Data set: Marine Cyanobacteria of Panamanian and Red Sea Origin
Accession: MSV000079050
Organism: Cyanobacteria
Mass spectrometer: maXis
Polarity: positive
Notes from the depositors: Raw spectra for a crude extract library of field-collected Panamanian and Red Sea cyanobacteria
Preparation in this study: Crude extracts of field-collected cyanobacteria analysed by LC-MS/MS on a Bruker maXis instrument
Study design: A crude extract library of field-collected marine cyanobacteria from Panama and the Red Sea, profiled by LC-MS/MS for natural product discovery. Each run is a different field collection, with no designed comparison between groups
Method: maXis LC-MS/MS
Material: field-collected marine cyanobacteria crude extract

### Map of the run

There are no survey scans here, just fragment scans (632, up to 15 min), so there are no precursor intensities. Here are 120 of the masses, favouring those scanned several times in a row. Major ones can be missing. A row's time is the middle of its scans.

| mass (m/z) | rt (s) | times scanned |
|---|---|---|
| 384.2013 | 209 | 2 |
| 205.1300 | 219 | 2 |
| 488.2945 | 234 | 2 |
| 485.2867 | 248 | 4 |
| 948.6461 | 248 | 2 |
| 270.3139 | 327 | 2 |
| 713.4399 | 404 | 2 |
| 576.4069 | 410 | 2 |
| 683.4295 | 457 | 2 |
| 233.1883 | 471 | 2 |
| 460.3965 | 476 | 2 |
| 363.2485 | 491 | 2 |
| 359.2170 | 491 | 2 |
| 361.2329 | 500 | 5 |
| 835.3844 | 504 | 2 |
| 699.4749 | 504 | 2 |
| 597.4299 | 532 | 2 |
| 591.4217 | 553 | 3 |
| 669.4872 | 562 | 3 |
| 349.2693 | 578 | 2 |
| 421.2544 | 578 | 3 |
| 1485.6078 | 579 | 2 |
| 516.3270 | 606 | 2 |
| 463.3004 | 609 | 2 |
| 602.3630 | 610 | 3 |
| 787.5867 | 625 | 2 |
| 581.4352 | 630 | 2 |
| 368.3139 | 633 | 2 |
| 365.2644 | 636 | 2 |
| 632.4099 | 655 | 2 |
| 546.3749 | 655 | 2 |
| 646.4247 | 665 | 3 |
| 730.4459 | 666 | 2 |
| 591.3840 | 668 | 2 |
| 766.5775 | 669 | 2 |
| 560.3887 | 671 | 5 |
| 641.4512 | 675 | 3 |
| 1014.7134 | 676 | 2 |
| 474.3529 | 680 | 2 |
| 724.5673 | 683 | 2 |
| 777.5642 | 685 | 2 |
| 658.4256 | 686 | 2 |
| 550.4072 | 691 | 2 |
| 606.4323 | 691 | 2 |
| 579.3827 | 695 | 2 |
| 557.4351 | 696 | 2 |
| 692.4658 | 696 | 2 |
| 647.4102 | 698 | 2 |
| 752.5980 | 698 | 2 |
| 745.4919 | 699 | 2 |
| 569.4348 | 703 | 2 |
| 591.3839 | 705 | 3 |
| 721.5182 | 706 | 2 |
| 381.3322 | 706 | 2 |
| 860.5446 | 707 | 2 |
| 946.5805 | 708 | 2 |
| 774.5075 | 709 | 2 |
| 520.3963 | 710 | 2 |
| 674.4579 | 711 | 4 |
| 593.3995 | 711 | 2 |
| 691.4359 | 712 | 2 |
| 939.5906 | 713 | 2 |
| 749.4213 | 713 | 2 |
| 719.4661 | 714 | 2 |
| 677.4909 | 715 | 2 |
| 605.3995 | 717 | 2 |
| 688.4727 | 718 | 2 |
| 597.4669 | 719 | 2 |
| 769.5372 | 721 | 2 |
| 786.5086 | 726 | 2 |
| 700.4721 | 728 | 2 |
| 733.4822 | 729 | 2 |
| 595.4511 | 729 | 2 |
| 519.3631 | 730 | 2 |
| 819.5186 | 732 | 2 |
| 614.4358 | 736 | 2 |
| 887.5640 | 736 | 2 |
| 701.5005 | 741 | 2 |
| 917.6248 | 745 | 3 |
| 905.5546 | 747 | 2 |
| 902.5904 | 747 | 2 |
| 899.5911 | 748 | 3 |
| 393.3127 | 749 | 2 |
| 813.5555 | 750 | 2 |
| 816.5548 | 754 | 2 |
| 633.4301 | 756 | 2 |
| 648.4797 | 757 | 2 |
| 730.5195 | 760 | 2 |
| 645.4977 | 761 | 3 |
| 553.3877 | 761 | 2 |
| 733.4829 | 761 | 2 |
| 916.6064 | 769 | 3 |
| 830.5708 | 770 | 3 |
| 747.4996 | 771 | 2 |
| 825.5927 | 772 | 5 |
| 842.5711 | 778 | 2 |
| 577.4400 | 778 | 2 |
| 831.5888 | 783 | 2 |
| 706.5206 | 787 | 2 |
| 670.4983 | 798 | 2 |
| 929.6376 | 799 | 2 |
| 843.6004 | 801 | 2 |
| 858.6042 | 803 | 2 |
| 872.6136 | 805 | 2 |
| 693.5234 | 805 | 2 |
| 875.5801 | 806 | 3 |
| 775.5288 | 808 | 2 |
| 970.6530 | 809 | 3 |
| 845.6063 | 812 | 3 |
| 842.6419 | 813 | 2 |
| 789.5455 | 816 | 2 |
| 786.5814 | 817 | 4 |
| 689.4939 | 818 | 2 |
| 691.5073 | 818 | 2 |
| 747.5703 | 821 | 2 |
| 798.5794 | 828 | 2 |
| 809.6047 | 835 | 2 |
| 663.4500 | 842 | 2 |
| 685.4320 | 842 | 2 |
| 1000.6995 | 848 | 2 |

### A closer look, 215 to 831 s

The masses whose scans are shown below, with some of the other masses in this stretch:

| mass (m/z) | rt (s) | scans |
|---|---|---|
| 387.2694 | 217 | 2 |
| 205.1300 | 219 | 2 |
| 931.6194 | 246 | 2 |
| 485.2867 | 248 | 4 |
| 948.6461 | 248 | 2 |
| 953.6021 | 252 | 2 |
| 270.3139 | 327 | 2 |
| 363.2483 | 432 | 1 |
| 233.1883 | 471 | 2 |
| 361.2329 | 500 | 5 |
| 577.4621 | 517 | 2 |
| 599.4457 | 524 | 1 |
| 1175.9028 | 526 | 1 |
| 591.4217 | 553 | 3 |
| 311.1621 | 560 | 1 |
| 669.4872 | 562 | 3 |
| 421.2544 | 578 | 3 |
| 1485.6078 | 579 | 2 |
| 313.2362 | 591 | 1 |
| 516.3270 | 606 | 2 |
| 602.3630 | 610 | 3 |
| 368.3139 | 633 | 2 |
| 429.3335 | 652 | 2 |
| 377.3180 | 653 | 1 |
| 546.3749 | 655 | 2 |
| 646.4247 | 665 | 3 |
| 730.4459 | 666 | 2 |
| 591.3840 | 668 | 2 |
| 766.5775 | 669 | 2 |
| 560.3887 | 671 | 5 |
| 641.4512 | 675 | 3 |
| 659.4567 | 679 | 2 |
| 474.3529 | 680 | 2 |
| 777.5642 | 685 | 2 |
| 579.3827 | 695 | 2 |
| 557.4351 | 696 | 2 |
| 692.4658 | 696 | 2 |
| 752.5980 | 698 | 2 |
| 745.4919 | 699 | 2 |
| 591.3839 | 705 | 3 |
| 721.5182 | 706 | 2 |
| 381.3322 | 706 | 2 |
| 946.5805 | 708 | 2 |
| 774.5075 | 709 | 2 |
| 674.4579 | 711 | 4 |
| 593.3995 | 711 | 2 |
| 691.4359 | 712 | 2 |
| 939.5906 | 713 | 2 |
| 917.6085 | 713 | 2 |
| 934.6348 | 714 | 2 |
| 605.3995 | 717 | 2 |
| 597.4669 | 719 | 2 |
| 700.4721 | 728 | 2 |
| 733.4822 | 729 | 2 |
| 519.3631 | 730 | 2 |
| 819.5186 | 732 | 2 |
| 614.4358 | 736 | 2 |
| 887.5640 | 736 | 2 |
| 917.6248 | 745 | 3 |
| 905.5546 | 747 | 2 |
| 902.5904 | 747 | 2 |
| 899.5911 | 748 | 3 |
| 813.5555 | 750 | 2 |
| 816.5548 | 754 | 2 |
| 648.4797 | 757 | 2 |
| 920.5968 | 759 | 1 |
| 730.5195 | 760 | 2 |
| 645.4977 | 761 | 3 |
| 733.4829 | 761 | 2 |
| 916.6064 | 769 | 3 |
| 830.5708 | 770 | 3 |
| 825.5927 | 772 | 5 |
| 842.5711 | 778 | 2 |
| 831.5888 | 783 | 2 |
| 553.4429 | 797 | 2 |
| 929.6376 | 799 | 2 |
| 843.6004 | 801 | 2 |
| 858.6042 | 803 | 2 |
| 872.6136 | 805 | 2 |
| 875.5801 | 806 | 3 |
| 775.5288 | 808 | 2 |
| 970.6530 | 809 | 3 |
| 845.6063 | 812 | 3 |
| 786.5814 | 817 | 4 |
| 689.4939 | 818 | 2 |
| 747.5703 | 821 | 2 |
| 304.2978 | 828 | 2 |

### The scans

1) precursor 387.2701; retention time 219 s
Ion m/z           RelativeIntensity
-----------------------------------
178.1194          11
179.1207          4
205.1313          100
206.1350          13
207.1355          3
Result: The ion is C20H36N4NaO2+. Confidence 0.98.
Peak formulas, by exact mass: 178.1194 C9H17NNaO+

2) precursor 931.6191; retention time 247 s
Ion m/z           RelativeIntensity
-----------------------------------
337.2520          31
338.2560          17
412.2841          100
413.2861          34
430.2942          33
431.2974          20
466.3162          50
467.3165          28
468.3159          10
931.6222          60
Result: The ion is C52H87N2O12+. Confidence 1.00. Likely class: Steroids and steroid derivatives.
Peak formulas, by exact mass: 931.6222 C52H87N2O12+ (precursor); 430.2942 C26H40NO4+; 412.2841 C26H38NO3+; 338.2560 C16H36NO6+

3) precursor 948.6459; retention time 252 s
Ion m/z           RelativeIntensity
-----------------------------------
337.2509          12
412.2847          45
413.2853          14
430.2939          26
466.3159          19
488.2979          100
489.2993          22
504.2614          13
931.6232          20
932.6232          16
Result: [2M+NH4]+ of C26H43NO6; a weak lead is glycocholic acid, CC(CCC(=O)NCC(=O)O)C1CCC2C3C(O)CC4CC(O)CCC4(C)C3CC(O)C12C or something close to it. Another ion of the same compound would help confirm this. Confidence 0.70.
Peak formulas, by exact mass: 932.6232 C51H86N3O12+ loss of CH4; 931.6232 C52H87N2O12+ loss of NH3

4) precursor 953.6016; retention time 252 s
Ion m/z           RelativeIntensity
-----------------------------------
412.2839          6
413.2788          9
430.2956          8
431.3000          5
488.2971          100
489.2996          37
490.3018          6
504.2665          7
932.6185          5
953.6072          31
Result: Comes out with scan 3, and together they fit one molecule, C26H43NO6, as [2M+NH4]+ there and [2M+Na]+ here. The ion is then C52H86N2NaO12+.

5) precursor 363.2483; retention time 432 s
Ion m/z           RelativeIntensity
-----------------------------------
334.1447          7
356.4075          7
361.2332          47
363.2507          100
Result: Ion formula probably C20H36NaO4+.

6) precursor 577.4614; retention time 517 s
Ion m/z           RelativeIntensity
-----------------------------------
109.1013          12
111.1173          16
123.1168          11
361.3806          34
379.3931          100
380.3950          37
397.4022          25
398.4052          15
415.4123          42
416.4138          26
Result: [M+H]+ of C32H64O8; a weak lead is CC(O)CCCCCCCCCCCCCCCCCCCCCC(O)CCOC1OC(CO)C(O)C(O)C1O or something close to it. Confidence 0.58. Likely class: Fatty Acyls.
Chance of each structure for C32H64O8 [M+H]+: CC(O)CCCCCCCCCCCCCCCCCCCCCC(O)CCOC1OC(CO)C(O)C(O)C1O, p=23%; none of these, p=77%
Peak formulas, by exact mass: 415.4123 C26H55O3+; 397.4022 C26H53O2+; 379.3931 C26H51O+; 123.1168 C9H15+; 111.1173 C8H15+; 109.1013 C8H13+

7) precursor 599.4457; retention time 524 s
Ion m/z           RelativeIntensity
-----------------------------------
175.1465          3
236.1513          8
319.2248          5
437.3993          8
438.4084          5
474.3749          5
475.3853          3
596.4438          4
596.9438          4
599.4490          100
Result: Ion formula probably C32H64NaO8+. Another ion of the same compound would help confirm this.

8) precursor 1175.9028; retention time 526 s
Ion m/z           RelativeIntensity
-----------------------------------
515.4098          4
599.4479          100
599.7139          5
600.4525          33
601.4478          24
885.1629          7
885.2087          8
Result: Ion formula probably C64H128NaO16+. Another ion of the same compound would help confirm this. Some main peaks are unassigned, so the spectrum may be mixed.

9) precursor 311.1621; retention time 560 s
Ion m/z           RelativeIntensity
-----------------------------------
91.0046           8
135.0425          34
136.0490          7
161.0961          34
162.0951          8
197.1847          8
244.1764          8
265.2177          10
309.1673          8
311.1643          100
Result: [M+H]+ of C20H22O3; best candidate, uncertain: Avobenzone, COc1ccc(C(=O)CC(=O)c2ccc(C(C)(C)C)cc2)cc1.

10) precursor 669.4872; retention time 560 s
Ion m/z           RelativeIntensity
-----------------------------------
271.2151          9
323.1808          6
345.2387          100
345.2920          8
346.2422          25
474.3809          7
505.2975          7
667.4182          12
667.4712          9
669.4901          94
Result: Likely formula C36H70O9 ([M+Na]+, ion C36H70NaO9+). Another ion of the same compound would help confirm this. Confidence 0.91.

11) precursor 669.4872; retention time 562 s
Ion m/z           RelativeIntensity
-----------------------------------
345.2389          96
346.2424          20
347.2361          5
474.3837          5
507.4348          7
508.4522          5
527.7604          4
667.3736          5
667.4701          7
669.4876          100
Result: Likely formula C36H70O9 ([M+Na]+, ion C36H70NaO9+). Another ion of the same compound would help confirm this. Confidence 0.91.
Peak formulas, by exact mass: 669.4876 C36H70NaO9+ (precursor); 507.4348 C30H60NaO4+

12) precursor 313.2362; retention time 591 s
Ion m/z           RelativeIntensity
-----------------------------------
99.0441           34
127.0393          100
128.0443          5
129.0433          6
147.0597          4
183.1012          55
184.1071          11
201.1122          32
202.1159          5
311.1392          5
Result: Likely formula C18H32O4 ([M+H]+, ion C18H33O4+). Confidence 0.90. Likely class: Fatty Acyls.
Peak formulas, by exact mass: 201.1122 C10H17O4+; 183.1012 C10H15O3+; 127.0393 C6H7O3+; 99.0441 C5H7O2+

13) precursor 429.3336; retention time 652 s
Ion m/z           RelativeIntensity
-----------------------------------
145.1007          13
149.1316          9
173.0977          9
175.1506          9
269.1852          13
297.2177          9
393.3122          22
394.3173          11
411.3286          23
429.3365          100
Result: Ion formula probably C28H45O3+.

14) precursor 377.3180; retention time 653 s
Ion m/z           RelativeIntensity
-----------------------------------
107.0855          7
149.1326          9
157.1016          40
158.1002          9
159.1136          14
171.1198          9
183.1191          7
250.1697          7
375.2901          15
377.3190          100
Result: Ion formula probably C28H41+. Confidence 0.75.
Peak formulas, by exact mass: 377.3190 C28H41+ (precursor); 183.1191 C14H15+; 157.1016 C12H13+; 149.1326 C11H17+; 107.0855 C8H11+

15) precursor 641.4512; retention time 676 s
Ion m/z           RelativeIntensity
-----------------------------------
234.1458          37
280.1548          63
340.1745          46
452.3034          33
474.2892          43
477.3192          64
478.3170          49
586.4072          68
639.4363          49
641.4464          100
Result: Ion formula probably C36H62N2NaO6+. Another ion of the same compound would help confirm this. Confidence 0.60.
Peak formulas, by exact mass: 641.4464 C36H62N2NaO6+ (precursor); 474.2892 C27H40NO6+; 234.1458 C12H21NNaO2+

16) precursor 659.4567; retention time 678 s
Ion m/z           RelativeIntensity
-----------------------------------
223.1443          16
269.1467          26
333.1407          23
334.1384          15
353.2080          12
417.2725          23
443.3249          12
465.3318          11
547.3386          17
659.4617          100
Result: Likely formula C36H64N2O7 ([M+Na]+, ion C36H64N2NaO7+). This scan alone may not settle the call. Confidence 0.74.
Peak formulas, by exact mass: 659.4617 C36H64N2NaO7+ (precursor); 547.3386 C28H48N2NaO7+

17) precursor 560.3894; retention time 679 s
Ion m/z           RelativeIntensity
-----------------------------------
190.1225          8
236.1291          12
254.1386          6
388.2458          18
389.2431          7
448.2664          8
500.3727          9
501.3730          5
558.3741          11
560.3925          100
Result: Likely formula C31H55NO6 ([M+Na]+, ion C31H55NNaO6+). Confidence 0.76.
Peak formulas, by exact mass: 560.3925 C31H55NNaO6+ (precursor); 448.2664 C23H39NNaO6+; 388.2458 C21H35NNaO4+; 236.1291 C13H18NO3+

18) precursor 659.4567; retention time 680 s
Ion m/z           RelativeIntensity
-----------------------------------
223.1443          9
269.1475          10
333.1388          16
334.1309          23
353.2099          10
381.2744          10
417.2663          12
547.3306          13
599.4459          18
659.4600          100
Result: Likely formula C36H64N2O7 ([M+Na]+, ion C36H64N2NaO7+). This scan alone may not settle the call. Confidence 0.77.
Peak formulas, by exact mass: 659.4600 C36H64N2NaO7+ (precursor); 547.3306 C28H48N2NaO7+; 334.1309 C17H20NO6+

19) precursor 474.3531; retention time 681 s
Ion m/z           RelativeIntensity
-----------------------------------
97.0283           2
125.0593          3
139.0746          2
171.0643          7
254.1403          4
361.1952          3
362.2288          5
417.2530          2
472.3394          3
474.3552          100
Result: Ion formula probably C29H48NO4+. This scan alone may not settle the call. Confidence 0.77.
Peak formulas, by exact mass: 474.3552 C29H48NO4+ (precursor); 362.2288 C21H32NO4+; 254.1403 C13H20NO4+; 171.0643 C8H11O4+; 139.0746 C8H11O2+; 125.0593 C7H9O2+; 97.0283 C5H5O2+

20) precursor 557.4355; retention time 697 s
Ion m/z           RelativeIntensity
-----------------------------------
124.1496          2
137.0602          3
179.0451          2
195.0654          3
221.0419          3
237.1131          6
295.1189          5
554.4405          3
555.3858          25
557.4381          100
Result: Ion formula probably C30H62NaO7+. Another ion of the same compound would help confirm this.

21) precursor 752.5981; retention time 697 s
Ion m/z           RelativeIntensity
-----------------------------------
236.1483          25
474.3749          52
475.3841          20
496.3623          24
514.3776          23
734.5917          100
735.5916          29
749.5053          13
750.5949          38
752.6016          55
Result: Ion formula probably C44H82NO8+. This spectrum alone may not be enough to confirm it. Confidence 0.60.
Peak formulas, by exact mass: 734.5917 C44H80NO7+ loss of H2O; 514.3776 C28H52NO7+; 496.3623 C28H50NO6+; 475.3841 C30H51O4+; 474.3749 C26H52NO6+; 236.1483 C10H22NO5+

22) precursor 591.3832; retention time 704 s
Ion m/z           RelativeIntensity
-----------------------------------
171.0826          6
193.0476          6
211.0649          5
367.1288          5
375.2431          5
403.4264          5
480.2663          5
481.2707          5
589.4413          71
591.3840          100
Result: Ion formula probably C32H56NaO8+. This scan alone may not settle the call.

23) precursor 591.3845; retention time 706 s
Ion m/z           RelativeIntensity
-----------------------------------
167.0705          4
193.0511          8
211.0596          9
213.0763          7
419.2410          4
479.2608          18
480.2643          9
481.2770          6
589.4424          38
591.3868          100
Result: Likely formula C32H56O8 ([M+Na]+, ion C32H56NaO8+). Confidence 0.80.
Peak formulas, by exact mass: 591.3868 C32H56NaO8+ (precursor); 479.2608 C24H40NaO8+; 419.2410 C22H36NaO6+; 213.0763 C10H13O5+; 193.0511 C10H9O4+; 167.0705 C9H11O3+

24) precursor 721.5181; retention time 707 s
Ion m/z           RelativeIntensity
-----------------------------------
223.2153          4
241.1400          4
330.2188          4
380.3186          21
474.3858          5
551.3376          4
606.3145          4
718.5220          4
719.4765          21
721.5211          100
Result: Ion formula probably C40H74NaO9+. Another ion of the same compound would help confirm this.

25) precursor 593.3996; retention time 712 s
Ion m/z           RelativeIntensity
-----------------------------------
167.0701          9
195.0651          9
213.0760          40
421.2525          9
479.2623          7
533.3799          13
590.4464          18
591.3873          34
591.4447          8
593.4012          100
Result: [M+Na]+ of C32H58O8; best candidate, uncertain: tris(2-ethylhexyl) 2-acetyloxypropane-1,2,3-tricarboxylate, CCCCC(CC)COC(=O)CC(CC(=O)OCC(CC)CCCC)(OC(C)=O)C(=O)OCC(CC)CCCC. Confidence 0.55. Likely class: Carboxylic acids and derivatives.
Chance of each structure for C32H58O8 [M+Na]+: tris(2-ethylhexyl) 2-acetyloxypropane-1,2,3-tricarboxylate, CCCCC(CC)COC(=O)CC(CC(=O)OCC(CC)CCCC)(OC(C)=O)C(=O)OCC(CC)CCCC, p=55%; CC(=O)OC(CC(=O)OCCCCCC(C)C)(CC(=O)OCCCCCC(C)C)C(=O)OCCCCCC(C)C, p=6%; none of these, p=39%
Peak formulas, by exact mass: 593.4012 C32H58NaO8+ (precursor); 533.3799 C30H54NaO6+ loss of C2H4O2; 479.2623 C24H40NaO8+; 421.2525 C22H38NaO6+; 213.0760 C10H13O5+; 167.0701 C9H11O3+

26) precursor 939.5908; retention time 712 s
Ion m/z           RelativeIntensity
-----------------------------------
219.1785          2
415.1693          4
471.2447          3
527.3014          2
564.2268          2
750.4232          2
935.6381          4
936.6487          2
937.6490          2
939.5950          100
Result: Ion formula probably C56H84NaO10+. This scan alone may not settle the call. Confidence 0.82.

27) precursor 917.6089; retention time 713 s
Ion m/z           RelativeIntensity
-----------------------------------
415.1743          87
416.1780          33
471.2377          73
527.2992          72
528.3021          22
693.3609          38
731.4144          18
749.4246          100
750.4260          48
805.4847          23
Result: [M+H]+ of C56H84O10; best candidate, uncertain: CC(C)(C)c1cc(CCC(=O)OCC(CO)(COC(=O)CCc2cc(C(C)(C)C)c(O)c(C(C)(C)C)c2)COC(=O)CCc2cc(C(C)(C)C)c(O)c(C(C)(C)C)c2)cc(C(C)(C)C)c1O. Confidence 0.66.
Chance of each structure for C56H84O10 [M+H]+: CC(C)(C)c1cc(CCC(=O)OCC(CO)(COC(=O)CCc2cc(C(C)(C)C)c(O)c(C(C)(C)C)c2)COC(=O)CCc2cc(C(C)(C)C)c(O)c(C(C)(C)C)c2)cc(C(C)(C)C)c1O, p=66%; none of these, p=34%
Peak formulas, by exact mass: 805.4847 C48H69O10+; 749.4246 C44H61O10+; 731.4144 C44H59O9+; 693.3609 C40H53O10+; 527.2992 C31H43O7+

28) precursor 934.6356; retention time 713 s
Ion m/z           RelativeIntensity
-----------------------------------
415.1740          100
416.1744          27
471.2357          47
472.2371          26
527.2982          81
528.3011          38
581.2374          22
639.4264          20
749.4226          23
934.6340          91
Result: Appears at about the same time as scan 27, and together they fit one molecule, C56H84O10, as [M+H]+ there and [M+NH4]+ here. That would make the ion C56H88NO10+.
Peak formulas, by exact mass: 934.6340 C56H88NO10+ (precursor); 749.4226 C44H61O10+; 639.4264 C39H59O7+; 581.2374 C32H37O10+; 527.2982 C31H43O7+; 472.2371 C26H34NO7+

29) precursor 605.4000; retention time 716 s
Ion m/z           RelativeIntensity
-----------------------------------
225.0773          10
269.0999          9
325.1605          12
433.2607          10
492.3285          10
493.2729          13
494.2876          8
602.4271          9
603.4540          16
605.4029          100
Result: Ion formula probably C33H58NaO8+. This scan alone may not settle the call.

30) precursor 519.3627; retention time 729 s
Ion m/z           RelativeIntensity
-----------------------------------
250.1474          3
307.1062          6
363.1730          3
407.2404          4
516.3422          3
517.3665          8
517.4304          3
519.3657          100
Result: Ion formula probably C29H52NaO6+. This scan alone may not settle the call.

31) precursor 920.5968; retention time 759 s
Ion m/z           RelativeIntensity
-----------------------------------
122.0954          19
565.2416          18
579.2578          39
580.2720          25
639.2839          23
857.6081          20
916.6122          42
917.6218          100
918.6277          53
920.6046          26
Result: Ion formula probably C55H78N5O7+. Another ion of the same compound would help confirm this. Confidence 0.65.
Peak formulas, by exact mass: 639.2839 C36H39N4O7+; 579.2578 C34H35N4O5+; 565.2416 C33H33N4O5+; 122.0954 C8H12N+

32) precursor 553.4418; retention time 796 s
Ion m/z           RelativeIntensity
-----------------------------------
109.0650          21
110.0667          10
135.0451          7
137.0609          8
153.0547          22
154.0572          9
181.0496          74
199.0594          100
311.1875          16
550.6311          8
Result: Likely formula C33H60O6 ([M+H]+, ion C33H61O6+). Confidence 0.95.
Chance of each structure for C33H60O6 [M+H]+: tris(2-ethylhexyl) cyclohexane-1,2,4-tricarboxylate, CCCCC(CC)COC(=O)C1CCC(C(=O)OCC(CC)CCCC)C(C(=O)OCC(CC)CCCC)C1, p=18%; tris(2-ethylhexyl) cyclohexane-1,2,3-tricarboxylate, CCCCC(CC)COC(=O)C1CCCC(C(=O)OCC(CC)CCCC)C1C(=O)OCC(CC)CCCC, p=13%; trioctyl cyclohexane-1,3,5-tricarboxylate, CCCCCCCCOC(=O)C1CC(C(=O)OCCCCCCCC)CC(C(=O)OCCCCCCCC)C1, p=6%; tris(2-ethylhexyl) cyclohexane-1,3,5-tricarboxylate, CCCCC(CC)COC(=O)C1CC(C(=O)OCC(CC)CCCC)CC(C(=O)OCC(CC)CCCC)C1, p=4%; tris(6-methylheptyl) cyclohexane-1,3,5-tricarboxylate, CC(C)CCCCCOC(=O)C1CC(C(=O)OCCCCCC(C)C)CC(C(=O)OCCCCCC(C)C)C1, p=3%; none of these, p=56%
Peak formulas, by exact mass: 311.1875 C17H27O5+; 199.0594 C9H11O5+; 181.0496 C9H9O4+; 153.0547 C8H9O3+; 137.0609 C8H9O2+; 135.0451 C8H7O2+; 109.0650 C7H9O+

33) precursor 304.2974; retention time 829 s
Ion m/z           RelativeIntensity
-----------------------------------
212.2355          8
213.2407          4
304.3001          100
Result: Benzododecinium, CCCCCCCCCCCC[N+](C)(C)Cc1ccccc1 or a close isomer (C21H38N, [M]+). Confidence 0.93. Likely class: Benzene and substituted derivatives.
Chance of each structure for C21H38N [M]+: Benzododecinium, CCCCCCCCCCCC[N+](C)(C)Cc1ccccc1, p=47%; none of these, p=53%
Peak formulas, by exact mass: 304.3001 C21H38N+ (precursor); 212.2355 C14H30N+ loss of C7H8

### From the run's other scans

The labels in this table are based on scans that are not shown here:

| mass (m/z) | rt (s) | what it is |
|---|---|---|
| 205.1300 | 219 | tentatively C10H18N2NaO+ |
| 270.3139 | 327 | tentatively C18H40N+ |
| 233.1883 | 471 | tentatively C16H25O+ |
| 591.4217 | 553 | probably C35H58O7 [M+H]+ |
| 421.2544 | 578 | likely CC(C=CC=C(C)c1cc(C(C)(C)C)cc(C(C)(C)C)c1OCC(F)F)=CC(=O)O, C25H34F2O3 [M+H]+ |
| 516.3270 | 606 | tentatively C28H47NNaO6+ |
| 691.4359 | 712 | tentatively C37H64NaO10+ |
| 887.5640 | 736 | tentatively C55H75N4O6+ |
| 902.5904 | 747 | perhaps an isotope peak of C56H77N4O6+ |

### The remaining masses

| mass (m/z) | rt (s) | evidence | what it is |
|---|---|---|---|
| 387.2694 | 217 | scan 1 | C20H36N4NaO2+ |
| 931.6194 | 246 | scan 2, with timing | probably [2M+H]+ of the molecule that gives 948.6461 (tentatively glycocholic acid or an isomer) |
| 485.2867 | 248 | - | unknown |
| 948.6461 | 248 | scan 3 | tentatively glycocholic acid or an isomer, C26H43NO6 [2M+NH4]+ |
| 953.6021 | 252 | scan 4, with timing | probably [2M+Na]+ of the molecule that gives 948.6461 (tentatively glycocholic acid or an isomer) |
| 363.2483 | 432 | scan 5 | tentatively C20H36NaO4+ |
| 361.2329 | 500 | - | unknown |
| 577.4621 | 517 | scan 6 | tentatively CC(O)CCCCCCCCCCCCCCCCCCCCCC(O)CCOC1OC(CO)C(O)C(O)C1O or an isomer, C32H64O8 [M+H]+ |
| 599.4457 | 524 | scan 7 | tentatively C32H64NaO8+ |
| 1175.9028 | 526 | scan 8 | tentatively C64H128NaO16+ (the spectrum may be mixed) |
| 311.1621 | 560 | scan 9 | tentatively Avobenzone, C20H22O3 [M+H]+ |
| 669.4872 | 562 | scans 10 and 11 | probably C36H70O9 [M+Na]+ |
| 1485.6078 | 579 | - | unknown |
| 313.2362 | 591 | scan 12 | probably C18H32O4 [M+H]+ |
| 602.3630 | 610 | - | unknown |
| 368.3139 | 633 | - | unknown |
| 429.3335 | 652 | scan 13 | tentatively C28H45O3+ |
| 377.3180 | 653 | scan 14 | tentatively C28H41+ |
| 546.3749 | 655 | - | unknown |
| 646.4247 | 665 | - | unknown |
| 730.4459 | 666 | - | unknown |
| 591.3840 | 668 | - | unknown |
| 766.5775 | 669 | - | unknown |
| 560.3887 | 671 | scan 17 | probably C31H55NO6 [M+Na]+ |
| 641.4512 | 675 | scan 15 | tentatively C36H62N2NaO6+ |
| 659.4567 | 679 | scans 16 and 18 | probably C36H64N2O7 [M+Na]+ |
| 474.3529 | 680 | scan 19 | tentatively C29H48NO4+ |
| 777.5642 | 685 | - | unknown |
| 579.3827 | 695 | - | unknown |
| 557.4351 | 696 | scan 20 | tentatively C30H62NaO7+ |
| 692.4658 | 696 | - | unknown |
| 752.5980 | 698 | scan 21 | tentatively C44H82NO8+ |
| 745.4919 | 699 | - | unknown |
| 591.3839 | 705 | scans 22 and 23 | probably C32H56O8 [M+Na]+ |
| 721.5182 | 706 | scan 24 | tentatively C40H74NaO9+ |
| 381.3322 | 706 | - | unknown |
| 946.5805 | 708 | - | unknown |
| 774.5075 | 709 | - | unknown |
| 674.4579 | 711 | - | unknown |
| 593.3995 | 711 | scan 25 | tentatively tris(2-ethylhexyl) 2-acetyloxypropane-1,2,3-tricarboxylate, C32H58O8 [M+Na]+, usually a lab contaminant |
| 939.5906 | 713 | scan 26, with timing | probably [M+Na]+ of the molecule that gives 917.6085 (C56H84O10), usually a lab contaminant |
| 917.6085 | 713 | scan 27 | tentatively CC(C)(C)c1cc(CCC(=O)OCC(CO)(COC(=O)CCc2cc(C(C)(C)C)c(O)c(C(C)(C)C)c2)COC(=O)CCc2cc(C(C)(C)C)c(O)c(C(C)(C)C)c2)cc(C(C)(C)C)c1O, C56H84O10 [M+H]+, usually a lab contaminant |
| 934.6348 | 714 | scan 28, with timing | probably [M+NH4]+ of the molecule that gives 917.6085 (C56H84O10), usually a lab contaminant |
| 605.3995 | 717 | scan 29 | tentatively C33H58NaO8+ |
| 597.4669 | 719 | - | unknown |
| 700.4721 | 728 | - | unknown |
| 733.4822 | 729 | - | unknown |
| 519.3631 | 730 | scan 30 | tentatively C29H52NaO6+ |
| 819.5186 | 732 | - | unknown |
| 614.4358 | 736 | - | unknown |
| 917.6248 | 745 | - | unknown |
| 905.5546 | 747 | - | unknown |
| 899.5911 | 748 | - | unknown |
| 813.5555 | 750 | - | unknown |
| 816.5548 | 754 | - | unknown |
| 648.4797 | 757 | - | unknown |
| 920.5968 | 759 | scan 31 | tentatively C55H78N5O7+ |
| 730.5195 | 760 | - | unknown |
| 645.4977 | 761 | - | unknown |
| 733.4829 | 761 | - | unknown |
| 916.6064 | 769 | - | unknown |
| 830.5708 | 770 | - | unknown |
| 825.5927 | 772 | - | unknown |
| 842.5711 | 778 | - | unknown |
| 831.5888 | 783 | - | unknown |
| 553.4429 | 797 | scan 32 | probably C33H60O6 [M+H]+ |
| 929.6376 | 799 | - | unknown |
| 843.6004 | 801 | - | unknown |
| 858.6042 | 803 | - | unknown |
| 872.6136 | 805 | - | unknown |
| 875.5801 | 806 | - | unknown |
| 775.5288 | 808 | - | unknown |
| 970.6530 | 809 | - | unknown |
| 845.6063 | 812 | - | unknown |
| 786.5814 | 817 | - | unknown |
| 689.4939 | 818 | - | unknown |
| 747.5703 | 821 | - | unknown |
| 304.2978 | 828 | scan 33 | Benzododecinium or an isomer, C21H38N [M]+, usually a lab contaminant |

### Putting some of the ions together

- At 248 s, 3 masses probably come from one molecule, tentatively glycocholic acid or an isomer (C26H43NO6): 948.6461 [2M+NH4]+, 931.6194 [2M+H]+ and 953.6021 [2M+Na]+.
- At 713 s, 3 masses probably come from one molecule, tentatively CC(C)(C)c1cc(CCC(=O)OCC(CO)(COC(=O)CCc2cc(C(C)(C)C)c(O)c(C(C)(C)C)c2)COC(=O)CCc2cc(C(C)(C)C)c(O)c(C(C)(C)C)c2)cc(C(C)(C)C)c1O (C56H84O10), usually a lab contaminant: 917.6085 [M+H]+, 939.5906 [M+Na]+ and 934.6348 [M+NH4]+.